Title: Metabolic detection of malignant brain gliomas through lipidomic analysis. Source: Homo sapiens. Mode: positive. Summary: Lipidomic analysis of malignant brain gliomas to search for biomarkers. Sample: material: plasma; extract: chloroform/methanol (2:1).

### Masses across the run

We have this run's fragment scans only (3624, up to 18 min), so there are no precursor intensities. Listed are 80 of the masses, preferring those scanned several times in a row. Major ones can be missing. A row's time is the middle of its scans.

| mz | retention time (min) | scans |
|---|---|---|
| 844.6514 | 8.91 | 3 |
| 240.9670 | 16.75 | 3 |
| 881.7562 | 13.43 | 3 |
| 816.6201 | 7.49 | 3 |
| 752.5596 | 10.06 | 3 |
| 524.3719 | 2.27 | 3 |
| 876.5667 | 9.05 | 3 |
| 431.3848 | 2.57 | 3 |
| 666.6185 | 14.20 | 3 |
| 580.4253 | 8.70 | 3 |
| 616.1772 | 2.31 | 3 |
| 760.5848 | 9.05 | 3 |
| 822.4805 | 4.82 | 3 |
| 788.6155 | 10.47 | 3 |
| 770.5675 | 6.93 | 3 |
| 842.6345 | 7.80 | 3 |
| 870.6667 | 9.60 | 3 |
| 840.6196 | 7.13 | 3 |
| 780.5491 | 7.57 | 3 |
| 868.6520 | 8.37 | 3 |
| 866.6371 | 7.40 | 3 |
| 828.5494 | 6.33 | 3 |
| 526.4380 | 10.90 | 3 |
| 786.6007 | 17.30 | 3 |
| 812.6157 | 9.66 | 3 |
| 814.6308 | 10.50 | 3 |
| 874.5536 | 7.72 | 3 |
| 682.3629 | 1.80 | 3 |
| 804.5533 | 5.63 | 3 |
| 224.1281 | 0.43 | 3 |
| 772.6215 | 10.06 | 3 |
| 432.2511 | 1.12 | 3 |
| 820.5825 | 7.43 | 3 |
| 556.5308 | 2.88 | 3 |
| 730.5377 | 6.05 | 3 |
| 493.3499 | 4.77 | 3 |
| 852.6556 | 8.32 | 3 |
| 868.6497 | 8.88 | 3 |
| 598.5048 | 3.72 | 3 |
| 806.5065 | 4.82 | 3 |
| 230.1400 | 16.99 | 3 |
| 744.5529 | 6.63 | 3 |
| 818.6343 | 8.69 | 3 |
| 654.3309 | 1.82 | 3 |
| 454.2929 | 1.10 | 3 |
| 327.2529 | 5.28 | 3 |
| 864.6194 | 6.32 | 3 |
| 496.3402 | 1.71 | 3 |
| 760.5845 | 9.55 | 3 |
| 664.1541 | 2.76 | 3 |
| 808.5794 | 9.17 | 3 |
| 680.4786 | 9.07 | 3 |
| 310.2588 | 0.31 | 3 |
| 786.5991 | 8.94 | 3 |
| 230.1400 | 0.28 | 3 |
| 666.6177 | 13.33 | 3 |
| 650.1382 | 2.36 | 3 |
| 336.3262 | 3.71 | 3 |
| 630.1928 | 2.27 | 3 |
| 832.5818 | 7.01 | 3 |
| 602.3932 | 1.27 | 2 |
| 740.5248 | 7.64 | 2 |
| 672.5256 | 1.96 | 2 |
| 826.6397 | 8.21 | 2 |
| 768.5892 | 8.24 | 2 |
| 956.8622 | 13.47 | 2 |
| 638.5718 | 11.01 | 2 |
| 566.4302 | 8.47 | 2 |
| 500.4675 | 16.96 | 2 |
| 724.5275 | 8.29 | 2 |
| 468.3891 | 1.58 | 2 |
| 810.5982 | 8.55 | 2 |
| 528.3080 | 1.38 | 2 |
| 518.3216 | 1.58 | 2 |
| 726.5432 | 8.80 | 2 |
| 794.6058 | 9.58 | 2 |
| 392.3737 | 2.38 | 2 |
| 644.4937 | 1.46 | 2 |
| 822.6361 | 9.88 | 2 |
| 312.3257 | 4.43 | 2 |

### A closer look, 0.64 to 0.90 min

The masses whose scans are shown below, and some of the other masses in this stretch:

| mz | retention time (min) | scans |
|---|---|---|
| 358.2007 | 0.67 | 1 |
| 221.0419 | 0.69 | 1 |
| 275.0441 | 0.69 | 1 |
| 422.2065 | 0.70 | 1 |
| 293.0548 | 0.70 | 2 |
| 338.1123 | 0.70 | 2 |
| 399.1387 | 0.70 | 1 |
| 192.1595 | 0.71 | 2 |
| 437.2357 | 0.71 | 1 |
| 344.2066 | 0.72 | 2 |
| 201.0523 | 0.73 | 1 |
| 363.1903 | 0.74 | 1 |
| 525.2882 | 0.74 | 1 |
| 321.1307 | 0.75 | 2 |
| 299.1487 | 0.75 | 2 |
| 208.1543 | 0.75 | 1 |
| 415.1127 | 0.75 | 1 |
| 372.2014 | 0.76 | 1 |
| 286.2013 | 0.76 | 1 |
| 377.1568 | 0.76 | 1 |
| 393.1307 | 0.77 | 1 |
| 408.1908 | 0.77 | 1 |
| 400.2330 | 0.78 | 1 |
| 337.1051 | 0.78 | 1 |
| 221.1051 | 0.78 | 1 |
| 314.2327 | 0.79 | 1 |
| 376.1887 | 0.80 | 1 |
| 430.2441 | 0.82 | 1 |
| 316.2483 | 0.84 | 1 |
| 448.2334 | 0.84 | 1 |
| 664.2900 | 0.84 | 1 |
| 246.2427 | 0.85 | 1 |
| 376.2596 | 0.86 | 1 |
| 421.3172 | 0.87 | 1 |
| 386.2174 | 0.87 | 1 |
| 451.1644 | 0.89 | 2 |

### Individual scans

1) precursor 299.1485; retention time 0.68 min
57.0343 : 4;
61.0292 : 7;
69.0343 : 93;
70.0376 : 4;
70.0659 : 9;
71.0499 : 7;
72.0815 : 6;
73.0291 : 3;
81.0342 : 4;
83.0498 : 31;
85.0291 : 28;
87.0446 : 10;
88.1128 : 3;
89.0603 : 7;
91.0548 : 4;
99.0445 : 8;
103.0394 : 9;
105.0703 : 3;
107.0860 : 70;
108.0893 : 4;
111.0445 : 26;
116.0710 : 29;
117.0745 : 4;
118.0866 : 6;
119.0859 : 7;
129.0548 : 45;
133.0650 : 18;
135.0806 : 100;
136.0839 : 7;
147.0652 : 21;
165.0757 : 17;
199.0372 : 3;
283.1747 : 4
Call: C15H23O6+; most likely C15H22O6 as [M+H]+. No structure assigned.
Candidates for C15H22O6 [M+H]+, with the chance of each: Cc1ccc(C2OCC(O)C(C(O)C(O)CO)O2)cc1C: 0.14; Cc1ccc(C2OC(CO)C(O)C(C(O)CO)O2)cc1C: 0.11; Cc1ccc(C2OCC(O)C(C(O)C(O)CO)O2)c(C)c1: 0.05; not listed: 0.70

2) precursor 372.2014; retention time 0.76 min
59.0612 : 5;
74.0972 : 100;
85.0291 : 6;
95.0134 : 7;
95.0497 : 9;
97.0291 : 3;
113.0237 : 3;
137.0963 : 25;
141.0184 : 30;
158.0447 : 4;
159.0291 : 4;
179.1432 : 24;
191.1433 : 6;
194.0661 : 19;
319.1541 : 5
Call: Composition C18H30NO7+; not identified further.

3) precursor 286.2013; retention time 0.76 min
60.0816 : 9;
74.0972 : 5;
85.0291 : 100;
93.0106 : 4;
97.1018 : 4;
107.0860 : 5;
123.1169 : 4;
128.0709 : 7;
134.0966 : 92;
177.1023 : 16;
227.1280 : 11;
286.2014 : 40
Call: [M+H]+ of CAR 8:1, C15H27NO4 (rule-based lipid annotation).

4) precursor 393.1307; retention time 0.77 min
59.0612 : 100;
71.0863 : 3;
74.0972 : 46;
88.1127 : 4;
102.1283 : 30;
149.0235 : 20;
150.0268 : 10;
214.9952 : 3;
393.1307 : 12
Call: Composition C18H26KO7+; not identified further. Another ion of the same compound would help confirm this. Some main peaks are unassigned, so the spectrum may be mixed.

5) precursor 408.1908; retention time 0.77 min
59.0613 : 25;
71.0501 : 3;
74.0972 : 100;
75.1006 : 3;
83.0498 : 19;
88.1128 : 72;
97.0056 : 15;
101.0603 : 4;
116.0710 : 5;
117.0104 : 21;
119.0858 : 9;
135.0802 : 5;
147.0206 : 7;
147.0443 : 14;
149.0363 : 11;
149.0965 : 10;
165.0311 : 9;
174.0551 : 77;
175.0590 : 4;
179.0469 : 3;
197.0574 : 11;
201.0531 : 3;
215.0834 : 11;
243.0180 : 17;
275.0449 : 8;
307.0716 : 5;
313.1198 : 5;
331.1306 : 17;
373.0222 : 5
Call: By mass alone: 119.0858 C9H11+, 88.1128 C5H14N+, 83.0498 C5H7O+, 74.0972 C4H12N+, 59.0613 C2H7N2+. No confident formula. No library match.

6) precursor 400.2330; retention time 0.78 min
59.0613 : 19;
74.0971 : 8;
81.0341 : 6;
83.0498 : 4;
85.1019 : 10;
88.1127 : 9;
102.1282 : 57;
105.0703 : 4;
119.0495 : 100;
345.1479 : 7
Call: By mass alone: 102.1282 C6H16N+, 88.1127 C5H14N+, 85.1019 C6H13+, 74.0971 C4H12N+, 59.0613 C2H7N2+. Tentative formulas, best first: C20H34NO7+, score 0.48. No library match.

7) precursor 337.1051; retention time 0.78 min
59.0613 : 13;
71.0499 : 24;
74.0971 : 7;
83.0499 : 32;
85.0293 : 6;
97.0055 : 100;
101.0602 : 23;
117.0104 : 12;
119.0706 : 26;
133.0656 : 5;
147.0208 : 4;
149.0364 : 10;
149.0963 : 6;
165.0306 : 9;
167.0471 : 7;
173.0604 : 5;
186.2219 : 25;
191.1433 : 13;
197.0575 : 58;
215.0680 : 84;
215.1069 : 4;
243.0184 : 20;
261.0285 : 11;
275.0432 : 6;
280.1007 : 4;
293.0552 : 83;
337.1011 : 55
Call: Comes out with scan 1, and the two masses fit one molecule, C15H22O6, as [M+H]+ there and [M+K]+ here. Without that clue: By mass alone: 119.0706 C5H11O3+, 83.0499 C5H7O+, 74.0971 C4H12N+, 71.0499 C4H7O+, 59.0613 C2H7N2+. No confident formula. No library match.

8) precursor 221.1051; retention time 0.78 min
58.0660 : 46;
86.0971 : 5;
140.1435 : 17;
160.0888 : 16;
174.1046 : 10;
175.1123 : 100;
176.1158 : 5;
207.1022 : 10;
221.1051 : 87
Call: By mass alone: 140.1435 C9H18N+, 58.0660 C3H8N+. No confident formula. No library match.

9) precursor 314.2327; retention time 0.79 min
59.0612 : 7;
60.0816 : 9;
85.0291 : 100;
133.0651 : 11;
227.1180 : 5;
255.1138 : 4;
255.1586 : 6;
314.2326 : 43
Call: Fragments are those of a acylcarnitine. Mass fits CAR 10:1, C17H31NO4, as [M+H]+.

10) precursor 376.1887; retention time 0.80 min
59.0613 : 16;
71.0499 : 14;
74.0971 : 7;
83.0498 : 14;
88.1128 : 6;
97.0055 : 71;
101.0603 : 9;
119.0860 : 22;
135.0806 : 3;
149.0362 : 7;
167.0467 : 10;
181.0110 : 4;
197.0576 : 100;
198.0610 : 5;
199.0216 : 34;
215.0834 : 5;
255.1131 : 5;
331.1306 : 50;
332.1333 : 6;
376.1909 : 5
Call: By mass alone: 119.0860 C9H11+, 101.0603 C5H9O2+, 83.0498 C5H7O+, 71.0499 C4H7O+, 59.0613 C2H7N2+. No confident formula. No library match.

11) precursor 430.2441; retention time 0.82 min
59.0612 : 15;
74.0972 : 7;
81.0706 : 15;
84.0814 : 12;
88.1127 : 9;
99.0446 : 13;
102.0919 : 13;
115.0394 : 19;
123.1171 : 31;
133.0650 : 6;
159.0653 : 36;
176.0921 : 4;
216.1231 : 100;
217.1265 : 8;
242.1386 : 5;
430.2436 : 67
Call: Likely COC(=O)CCC(=O)OCCN1C(C)(C)CC(OC(=O)CCC(=O)OC)CC1(C)C (C21H35NO8, [M+H]+).
Candidates for C21H35NO8 [M+H]+, with the chance of each: COC(=O)CCC(=O)OCCN1C(C)(C)CC(OC(=O)CCC(=O)OC)CC1(C)C: 0.77; not listed: 0.23

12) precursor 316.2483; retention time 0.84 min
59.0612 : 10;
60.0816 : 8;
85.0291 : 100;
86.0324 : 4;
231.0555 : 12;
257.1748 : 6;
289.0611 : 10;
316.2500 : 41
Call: [M+H]+ of CAR 10:0, C17H33NO4 (rule-based lipid annotation).

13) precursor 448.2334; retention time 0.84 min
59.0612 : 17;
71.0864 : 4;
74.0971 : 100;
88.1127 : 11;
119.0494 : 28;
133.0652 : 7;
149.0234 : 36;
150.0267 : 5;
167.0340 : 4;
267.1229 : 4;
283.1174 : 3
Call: Best ion formula, uncertain: C24H34NO7+.

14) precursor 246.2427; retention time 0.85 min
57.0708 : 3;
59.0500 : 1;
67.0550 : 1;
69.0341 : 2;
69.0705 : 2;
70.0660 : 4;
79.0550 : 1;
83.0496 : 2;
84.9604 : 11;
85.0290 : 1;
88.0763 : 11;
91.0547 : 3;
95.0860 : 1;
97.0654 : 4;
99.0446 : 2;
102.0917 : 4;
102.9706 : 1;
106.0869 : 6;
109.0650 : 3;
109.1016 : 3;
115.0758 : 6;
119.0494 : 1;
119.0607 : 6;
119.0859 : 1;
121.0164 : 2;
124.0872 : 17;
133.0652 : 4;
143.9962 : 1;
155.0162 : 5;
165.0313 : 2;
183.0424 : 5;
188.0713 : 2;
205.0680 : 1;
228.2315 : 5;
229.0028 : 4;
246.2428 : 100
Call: Best ion formula, uncertain: C14H32NO2+.

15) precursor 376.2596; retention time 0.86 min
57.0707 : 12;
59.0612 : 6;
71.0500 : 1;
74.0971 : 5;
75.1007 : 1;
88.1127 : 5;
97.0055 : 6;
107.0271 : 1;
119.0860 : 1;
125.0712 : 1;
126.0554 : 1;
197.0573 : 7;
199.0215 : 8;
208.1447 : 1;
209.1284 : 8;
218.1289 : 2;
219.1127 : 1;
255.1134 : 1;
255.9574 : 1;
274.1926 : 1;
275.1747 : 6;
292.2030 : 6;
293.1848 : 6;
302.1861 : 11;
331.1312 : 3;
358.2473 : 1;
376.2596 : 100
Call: [M+H]+ of C21H33N3O3; best candidate, uncertain: CC(C)(C)C(=O)Nc1cc(NC(=O)C(C)(C)C)cc(NC(=O)C(C)(C)C)c1.
Candidates for C21H33N3O3 [M+H]+, with the chance of each: CC(C)(C)C(=O)Nc1cc(NC(=O)C(C)(C)C)cc(NC(=O)C(C)(C)C)c1: 0.68; not listed: 0.32

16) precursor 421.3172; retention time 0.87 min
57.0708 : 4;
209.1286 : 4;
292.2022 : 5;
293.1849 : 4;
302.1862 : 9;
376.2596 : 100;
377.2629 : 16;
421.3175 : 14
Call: Neutral losses: C2H7N to 376.2596. Tentative formulas, best first: C23H41N4O3+, score 0.28. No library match.

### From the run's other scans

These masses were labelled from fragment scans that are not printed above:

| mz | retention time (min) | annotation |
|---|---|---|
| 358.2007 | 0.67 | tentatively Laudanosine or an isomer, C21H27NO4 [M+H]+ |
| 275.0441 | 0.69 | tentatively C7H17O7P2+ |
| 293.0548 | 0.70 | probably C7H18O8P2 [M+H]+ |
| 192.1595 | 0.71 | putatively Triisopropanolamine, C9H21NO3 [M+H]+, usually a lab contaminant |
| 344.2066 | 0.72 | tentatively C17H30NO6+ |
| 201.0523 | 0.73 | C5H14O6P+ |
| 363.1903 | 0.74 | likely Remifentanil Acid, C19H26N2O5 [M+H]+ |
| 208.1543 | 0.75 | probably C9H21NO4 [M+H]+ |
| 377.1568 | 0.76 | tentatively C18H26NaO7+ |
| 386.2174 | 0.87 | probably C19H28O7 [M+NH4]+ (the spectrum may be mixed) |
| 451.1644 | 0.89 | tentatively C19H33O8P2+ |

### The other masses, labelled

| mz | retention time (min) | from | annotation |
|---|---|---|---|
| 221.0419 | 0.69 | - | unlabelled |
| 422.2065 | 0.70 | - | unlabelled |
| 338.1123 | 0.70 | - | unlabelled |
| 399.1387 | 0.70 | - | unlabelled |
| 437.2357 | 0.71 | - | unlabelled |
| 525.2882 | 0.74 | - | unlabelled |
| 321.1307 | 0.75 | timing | probably [M+Na]+ of the molecule that gives 299.1487 (C15H22O6) |
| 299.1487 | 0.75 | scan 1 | probably C15H22O6 [M+H]+ |
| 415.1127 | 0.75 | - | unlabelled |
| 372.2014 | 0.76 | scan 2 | C18H30NO7+ |
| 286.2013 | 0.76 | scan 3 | CAR 8:1, C15H27NO4 [M+H]+ |
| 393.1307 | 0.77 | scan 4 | probably C18H26KO7+ (the spectrum may be mixed) |
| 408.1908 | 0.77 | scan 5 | unlabelled |
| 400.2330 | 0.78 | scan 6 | unlabelled |
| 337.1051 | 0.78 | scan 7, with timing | probably [M+K]+ of the molecule that gives 299.1487 (C15H22O6) |
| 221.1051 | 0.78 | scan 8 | unlabelled |
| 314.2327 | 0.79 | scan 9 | CAR 10:1, C17H31NO4 [M+H]+ |
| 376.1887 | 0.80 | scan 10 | unlabelled |
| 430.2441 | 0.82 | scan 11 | likely COC(=O)CCC(=O)OCCN1C(C)(C)CC(OC(=O)CCC(=O)OC)CC1(C)C, C21H35NO8 [M+H]+, usually a lab contaminant |
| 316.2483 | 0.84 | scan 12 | CAR 10:0, C17H33NO4 [M+H]+ |
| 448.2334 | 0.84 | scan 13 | tentatively C24H34NO7+ |
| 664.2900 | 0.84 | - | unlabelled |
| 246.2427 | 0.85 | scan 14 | tentatively C14H32NO2+ |
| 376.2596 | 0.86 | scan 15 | tentatively CC(C)(C)C(=O)Nc1cc(NC(=O)C(C)(C)C)cc(NC(=O)C(C)(C)C)c1, C21H33N3O3 [M+H]+, usually a lab contaminant |
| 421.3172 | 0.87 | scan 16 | unlabelled |

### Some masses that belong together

- At 0.75 min, 3 masses probably come from one molecule, C15H22O6: 299.1487 [M+H]+, 321.1307 [M+Na]+ and 337.1051 [M+K]+.